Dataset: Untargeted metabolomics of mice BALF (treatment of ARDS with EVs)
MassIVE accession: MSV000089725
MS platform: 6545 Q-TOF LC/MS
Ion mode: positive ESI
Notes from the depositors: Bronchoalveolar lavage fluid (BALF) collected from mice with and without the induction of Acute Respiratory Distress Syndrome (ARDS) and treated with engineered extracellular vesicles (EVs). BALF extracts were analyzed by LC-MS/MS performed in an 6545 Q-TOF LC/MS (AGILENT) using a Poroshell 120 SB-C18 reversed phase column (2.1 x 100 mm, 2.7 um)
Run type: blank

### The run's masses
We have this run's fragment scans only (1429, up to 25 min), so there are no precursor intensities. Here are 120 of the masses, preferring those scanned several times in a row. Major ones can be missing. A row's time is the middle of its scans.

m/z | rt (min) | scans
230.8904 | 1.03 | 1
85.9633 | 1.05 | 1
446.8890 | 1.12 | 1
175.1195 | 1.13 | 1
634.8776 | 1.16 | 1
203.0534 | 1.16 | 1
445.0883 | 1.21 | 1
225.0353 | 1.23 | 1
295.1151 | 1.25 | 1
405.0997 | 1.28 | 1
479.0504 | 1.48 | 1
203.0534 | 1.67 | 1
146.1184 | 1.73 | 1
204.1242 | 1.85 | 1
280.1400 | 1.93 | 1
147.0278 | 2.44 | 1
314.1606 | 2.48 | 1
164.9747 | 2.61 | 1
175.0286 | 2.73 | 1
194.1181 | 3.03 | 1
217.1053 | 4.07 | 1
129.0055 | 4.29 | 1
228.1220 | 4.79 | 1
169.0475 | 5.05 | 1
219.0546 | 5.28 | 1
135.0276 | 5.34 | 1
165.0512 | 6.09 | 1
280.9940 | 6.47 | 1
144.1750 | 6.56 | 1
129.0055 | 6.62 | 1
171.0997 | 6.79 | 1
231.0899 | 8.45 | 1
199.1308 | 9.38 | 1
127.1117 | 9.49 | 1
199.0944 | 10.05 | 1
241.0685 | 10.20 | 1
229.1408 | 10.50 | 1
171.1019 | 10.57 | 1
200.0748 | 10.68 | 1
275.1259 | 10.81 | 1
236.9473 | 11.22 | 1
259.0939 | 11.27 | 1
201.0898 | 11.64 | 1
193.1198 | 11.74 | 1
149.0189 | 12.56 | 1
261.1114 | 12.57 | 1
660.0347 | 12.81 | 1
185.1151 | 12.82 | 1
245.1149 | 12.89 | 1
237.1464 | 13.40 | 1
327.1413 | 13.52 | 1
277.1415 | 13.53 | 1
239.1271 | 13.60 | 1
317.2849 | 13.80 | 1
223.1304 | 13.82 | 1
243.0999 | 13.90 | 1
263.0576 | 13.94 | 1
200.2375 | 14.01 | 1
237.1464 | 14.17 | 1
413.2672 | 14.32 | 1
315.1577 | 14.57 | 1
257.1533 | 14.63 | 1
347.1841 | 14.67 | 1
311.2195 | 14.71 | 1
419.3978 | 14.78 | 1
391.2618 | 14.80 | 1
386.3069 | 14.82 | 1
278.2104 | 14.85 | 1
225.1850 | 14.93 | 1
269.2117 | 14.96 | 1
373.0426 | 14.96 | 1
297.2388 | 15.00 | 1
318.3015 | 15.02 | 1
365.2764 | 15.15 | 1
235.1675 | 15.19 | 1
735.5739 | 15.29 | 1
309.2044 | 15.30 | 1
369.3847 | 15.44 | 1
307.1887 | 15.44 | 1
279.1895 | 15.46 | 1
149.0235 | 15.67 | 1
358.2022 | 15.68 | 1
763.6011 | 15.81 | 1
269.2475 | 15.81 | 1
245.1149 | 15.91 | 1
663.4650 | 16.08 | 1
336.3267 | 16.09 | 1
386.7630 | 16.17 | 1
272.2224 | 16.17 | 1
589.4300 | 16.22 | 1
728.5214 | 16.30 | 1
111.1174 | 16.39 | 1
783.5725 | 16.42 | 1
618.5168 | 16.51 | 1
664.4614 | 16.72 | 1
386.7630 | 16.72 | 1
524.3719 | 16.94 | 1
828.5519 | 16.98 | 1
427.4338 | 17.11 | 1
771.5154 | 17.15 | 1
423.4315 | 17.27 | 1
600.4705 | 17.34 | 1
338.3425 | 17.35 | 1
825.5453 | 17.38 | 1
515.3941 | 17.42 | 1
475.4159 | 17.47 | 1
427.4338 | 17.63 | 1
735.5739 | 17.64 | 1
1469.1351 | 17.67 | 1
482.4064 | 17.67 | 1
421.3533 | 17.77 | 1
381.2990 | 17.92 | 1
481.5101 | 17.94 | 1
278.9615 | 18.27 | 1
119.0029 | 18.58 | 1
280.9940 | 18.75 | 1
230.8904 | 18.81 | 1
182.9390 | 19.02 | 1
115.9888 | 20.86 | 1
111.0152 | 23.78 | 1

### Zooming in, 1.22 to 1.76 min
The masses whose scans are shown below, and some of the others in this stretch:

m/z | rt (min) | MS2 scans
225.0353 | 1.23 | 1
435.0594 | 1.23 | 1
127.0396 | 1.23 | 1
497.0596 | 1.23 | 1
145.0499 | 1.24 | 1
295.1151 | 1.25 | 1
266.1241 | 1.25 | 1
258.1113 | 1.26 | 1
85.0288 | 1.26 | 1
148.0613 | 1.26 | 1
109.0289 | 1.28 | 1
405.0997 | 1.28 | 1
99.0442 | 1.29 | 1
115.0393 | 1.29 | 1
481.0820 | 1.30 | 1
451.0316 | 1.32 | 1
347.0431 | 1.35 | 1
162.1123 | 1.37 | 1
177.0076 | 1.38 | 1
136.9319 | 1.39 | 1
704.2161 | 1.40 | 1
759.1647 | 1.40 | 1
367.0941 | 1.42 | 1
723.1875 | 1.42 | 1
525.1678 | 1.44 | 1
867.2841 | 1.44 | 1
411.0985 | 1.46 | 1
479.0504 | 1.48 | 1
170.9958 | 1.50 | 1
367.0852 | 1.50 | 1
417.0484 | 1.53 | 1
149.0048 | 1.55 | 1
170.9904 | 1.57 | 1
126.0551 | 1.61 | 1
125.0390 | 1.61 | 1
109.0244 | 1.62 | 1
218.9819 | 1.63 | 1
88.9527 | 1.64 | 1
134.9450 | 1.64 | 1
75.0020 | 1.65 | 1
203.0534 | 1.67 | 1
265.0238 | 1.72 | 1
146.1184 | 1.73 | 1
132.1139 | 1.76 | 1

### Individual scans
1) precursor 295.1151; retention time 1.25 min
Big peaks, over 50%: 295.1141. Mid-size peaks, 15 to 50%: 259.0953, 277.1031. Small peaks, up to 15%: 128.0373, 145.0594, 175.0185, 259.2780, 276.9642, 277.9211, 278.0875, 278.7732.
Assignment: The ion is C10H19N2O8+. A better scan would help confirm this.

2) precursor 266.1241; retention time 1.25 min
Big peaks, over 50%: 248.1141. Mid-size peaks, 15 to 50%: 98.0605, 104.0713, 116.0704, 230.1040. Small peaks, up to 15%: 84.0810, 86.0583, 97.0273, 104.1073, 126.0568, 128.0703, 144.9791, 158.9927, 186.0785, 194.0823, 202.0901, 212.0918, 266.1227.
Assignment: Likely formula C10H19NO7 ([M+H]+, ion C10H20NO7+). Likely class: Carboxylic acids and derivatives.
Possible structures for C10H19NO7 [M+H]+ (probability): 1-[(3-carboxypropyl)amino]-1-deoxy-fructofuranose, O=C(O)CCCNCC1(O)OC(CO)C(O)C1O, p=15% | O=C(O)CCCNCC1(O)OCC(O)C(O)C1O, p=6% | other, p=79%
Peaks: 266.1227 C10H20NO7+ (precursor) | 248.1141 C10H18NO6+ | 230.1040 C10H16NO5+ | 212.0918 C10H14NO4+ | 194.0823 C10H12NO3+ | 128.0703 C6H10NO2+ | 116.0704 C5H10NO2+ | 104.1073 C5H14NO+ | 104.0713 C4H10NO2+ | 98.0605 C5H8NO+ | 97.0273 C5H5O2+ | 84.0810 C5H10N+

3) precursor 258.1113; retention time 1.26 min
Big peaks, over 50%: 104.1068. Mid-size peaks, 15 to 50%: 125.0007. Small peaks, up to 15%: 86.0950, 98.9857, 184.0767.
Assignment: Putatively Glycero-3-phosphocholine (C8H20NO6P, [M+H]+): C[N+](C)(C)CCOP(=O)([O-])OCC(O)CO.
Peaks: 125.0007 C2H6O4P+ | 104.1068 C5H14NO+

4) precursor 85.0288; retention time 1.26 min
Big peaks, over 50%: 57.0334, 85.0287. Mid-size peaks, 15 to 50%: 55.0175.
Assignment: The ion is C4H5O2+. May be an in-source fragment.
Peaks: 85.0287 C4H5O2+ (precursor) | 57.0334 C3H5O+ | 55.0175 C3H3O+

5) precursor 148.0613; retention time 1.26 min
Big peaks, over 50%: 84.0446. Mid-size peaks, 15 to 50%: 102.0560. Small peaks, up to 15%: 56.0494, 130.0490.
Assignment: Putatively glutamic acid (C5H9NO4, [M+H]+): C(CC(=O)O)C(N)C(=O)O.
Peaks: 130.0490 C5H8NO3+ | 102.0560 C4H8NO2+ | 84.0446 C4H6NO+ | 56.0494 C3H6N+

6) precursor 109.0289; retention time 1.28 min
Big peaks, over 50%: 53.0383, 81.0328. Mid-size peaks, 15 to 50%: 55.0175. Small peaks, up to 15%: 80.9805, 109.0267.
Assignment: The ion is C6H5O2+.
Possible structures (probability): 1,4-benzoquinone, O=C1C=CC(=O)C=C1 as [M+H]+, p=27% | 5-Hydroxymethyl-2-furancarboxaldehyde, O=Cc1ccc(CO)o1 as [M+H-H2O]+, p=10% | 1,2-Benzoquinone, O=C1C=CC=CC1=O as [M+H]+, p=6% | other, p=57%
Peaks: 81.0328 C5H5O+ | 55.0175 C3H3O+ | 53.0383 C4H5+

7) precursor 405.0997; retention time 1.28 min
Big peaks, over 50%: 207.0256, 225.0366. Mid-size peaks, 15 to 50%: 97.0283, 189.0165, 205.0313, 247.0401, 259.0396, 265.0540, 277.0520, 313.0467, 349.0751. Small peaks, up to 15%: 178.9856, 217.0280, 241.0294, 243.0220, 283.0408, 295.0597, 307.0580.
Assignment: Precursor loses C6H10O4 to 259.0396, C6H12O6 to 225.0366. Candidate ion formulas, none certain: C12H25N2O9S2+, score 0.11.

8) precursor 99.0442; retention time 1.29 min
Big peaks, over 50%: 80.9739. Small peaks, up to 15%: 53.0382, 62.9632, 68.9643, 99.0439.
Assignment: Best ion formula, uncertain: C5H7O2+.

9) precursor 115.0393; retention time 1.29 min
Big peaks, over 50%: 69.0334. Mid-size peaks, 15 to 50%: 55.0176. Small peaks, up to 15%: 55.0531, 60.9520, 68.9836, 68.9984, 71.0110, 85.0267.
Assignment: The ion is C5H7O3+.
Peaks: 69.0334 C4H5O+ | 68.9984 C3HO2+ | 55.0176 C3H3O+

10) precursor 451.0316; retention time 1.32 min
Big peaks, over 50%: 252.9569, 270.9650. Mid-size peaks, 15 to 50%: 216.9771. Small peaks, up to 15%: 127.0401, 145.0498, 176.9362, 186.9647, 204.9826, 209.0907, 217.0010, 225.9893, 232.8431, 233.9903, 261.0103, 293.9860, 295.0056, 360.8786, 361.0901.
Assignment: Reads as inorganic or metal-containing ion.

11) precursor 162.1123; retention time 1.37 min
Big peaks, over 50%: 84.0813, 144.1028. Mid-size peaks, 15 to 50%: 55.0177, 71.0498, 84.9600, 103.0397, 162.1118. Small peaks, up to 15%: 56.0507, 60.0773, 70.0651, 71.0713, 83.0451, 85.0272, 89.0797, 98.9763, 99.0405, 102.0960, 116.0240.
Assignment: The ion is C7H16NO3+.
Peaks: 162.1118 C7H16NO3+ (precursor) | 144.1028 C7H14NO2+ | 103.0397 C4H7O3+ | 84.0813 C5H10N+ | 71.0498 C4H7O+ | 70.0651 C4H8N+ | 56.0507 C3H6N+ | 55.0177 C3H3O+

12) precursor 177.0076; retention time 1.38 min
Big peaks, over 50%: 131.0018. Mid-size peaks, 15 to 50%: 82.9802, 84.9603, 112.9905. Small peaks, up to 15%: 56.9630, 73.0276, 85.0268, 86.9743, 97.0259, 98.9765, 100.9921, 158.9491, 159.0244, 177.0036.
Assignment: Likely calcium adduct ion: CaC4H9O5+.

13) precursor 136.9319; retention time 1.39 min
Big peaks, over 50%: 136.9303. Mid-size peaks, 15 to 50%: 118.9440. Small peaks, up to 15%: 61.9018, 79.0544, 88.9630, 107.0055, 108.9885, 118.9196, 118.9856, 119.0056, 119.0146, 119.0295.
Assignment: Reads as inorganic or metal-containing ion. A better scan would help confirm this.

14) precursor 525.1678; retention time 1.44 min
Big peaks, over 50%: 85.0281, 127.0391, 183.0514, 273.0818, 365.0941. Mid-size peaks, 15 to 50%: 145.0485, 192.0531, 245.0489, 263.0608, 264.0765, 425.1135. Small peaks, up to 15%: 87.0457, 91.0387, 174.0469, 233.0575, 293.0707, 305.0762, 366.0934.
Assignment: Unassigned.

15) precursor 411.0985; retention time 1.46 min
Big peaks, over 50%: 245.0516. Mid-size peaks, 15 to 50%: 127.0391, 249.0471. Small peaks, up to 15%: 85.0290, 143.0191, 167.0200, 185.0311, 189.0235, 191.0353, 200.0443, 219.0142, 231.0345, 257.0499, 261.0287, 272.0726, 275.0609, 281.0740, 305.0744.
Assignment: Candidate ion formulas, none certain: C16H19N4O7S+, score 0.21.

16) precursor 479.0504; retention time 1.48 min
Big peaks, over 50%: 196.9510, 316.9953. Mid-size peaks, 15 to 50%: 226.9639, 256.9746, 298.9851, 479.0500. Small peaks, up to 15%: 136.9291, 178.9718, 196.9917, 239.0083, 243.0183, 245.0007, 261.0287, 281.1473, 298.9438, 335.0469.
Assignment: Reads as inorganic or metal-containing ion.

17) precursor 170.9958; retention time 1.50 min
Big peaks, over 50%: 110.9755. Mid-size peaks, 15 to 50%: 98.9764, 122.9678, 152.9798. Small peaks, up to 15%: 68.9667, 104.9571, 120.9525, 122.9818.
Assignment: Reads as inorganic or metal-containing ion.

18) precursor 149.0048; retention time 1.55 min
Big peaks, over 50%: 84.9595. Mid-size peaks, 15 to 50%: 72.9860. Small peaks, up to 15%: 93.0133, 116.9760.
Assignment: Reads as inorganic or metal-containing ion.

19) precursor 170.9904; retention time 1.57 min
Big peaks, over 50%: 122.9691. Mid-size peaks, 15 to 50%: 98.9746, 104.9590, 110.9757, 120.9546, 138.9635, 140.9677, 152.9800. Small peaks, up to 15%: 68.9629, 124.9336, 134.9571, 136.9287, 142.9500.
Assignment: Reads as inorganic or metal-containing ion.

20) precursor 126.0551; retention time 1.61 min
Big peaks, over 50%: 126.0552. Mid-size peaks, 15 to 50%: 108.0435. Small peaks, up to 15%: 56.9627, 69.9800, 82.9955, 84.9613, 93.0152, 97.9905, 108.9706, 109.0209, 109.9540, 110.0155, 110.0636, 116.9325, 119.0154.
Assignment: Likely formula C6H7NO2 ([M+H]+, ion C6H8NO2+).

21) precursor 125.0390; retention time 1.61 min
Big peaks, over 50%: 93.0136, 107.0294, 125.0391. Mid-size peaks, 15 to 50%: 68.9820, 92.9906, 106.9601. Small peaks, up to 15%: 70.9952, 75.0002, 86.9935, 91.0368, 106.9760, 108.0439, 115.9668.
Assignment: Likely aluminium adduct ion: AlC2H10O4+.

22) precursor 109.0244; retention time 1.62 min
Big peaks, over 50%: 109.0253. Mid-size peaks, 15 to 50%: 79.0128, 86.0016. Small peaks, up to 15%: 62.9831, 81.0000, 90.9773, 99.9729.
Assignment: Precursor loses CH2O to 79.0128, C2H6O to 62.9831.

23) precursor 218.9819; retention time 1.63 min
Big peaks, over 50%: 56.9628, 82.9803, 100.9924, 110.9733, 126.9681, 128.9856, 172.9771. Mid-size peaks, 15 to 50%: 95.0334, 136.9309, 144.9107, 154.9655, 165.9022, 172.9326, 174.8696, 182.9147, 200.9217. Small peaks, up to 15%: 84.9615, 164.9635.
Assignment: Precursor loses CH2O2 to 172.9771, CH2O2 + H2O to 154.9655. Candidate ion formulas, none certain: C3H9O7P2+, score 0.38.

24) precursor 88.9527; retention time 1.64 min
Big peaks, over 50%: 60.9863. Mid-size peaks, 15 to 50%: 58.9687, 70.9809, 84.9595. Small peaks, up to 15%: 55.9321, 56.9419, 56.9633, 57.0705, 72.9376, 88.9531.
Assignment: Reads as inorganic or metal-containing ion.

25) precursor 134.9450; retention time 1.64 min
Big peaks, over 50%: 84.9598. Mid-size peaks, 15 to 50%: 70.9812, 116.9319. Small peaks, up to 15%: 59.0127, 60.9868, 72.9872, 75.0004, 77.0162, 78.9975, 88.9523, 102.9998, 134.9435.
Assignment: Reads as inorganic or metal-containing ion.

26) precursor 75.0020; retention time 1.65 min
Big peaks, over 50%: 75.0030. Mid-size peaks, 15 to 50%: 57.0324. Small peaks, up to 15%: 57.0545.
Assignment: Reads as inorganic or metal-containing ion. A better scan would help confirm this.

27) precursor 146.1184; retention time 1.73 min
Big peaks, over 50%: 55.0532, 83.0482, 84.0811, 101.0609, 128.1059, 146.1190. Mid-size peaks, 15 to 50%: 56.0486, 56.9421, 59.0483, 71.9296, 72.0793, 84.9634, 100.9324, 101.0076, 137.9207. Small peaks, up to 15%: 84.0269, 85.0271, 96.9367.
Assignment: The ion is C7H16NO2+.
Peaks: 146.1190 C7H16NO2+ (precursor) | 128.1059 C7H14NO+ | 101.0609 C5H9O2+ | 84.0811 C5H10N+ | 83.0482 C5H7O+ | 59.0483 C3H7O+ | 56.0486 C3H6N+ | 55.0532 C4H7+

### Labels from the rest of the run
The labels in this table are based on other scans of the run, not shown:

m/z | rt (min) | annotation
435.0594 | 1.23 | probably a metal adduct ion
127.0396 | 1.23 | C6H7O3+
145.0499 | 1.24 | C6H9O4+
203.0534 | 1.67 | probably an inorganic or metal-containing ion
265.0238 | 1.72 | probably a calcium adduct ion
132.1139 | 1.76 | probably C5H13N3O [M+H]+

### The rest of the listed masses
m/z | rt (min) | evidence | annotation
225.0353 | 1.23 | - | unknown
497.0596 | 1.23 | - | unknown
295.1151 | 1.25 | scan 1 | probably C10H19N2O8+
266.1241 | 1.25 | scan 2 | probably C10H19NO7 [M+H]+
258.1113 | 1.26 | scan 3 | putatively Glycero-3-phosphocholine, C8H20NO6P [M+H]+
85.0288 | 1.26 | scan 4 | C4H5O2+
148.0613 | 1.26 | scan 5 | putatively glutamic acid, C5H9NO4 [M+H]+
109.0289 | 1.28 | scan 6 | C6H5O2+
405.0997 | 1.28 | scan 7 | unknown
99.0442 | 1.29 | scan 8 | tentatively C5H7O2+
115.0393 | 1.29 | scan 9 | C5H7O3+
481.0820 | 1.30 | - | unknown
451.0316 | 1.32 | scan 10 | probably an inorganic or metal-containing ion
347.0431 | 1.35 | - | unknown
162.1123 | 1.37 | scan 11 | C7H16NO3+
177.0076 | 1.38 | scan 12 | probably a calcium adduct ion
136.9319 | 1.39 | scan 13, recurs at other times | probably an inorganic or metal-containing ion (perhaps background, or a peak's tail)
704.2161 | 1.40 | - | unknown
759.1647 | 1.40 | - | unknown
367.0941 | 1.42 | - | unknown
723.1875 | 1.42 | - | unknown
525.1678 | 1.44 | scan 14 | unknown
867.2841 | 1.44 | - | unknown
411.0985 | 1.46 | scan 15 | unknown
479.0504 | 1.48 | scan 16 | probably an inorganic or metal-containing ion
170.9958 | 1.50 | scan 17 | probably an inorganic or metal-containing ion
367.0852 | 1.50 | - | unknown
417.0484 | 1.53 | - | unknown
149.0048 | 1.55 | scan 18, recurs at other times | probably an inorganic or metal-containing ion (perhaps background, or a peak's tail)
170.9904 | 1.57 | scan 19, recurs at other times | probably an inorganic or metal-containing ion (perhaps background, or a peak's tail)
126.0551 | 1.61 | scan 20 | probably C6H7NO2 [M+H]+
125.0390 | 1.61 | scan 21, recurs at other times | probably an aluminium adduct ion (perhaps background, or a peak's tail)
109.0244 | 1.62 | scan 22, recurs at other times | unknown (perhaps background, or a peak's tail)
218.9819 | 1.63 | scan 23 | unknown
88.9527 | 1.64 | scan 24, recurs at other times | probably an inorganic or metal-containing ion (perhaps background, or a peak's tail)
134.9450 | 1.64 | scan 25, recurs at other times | probably an inorganic or metal-containing ion (perhaps background, or a peak's tail)
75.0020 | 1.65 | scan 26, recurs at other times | probably an inorganic or metal-containing ion (perhaps background, or a peak's tail)
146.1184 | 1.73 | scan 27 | C7H16NO2+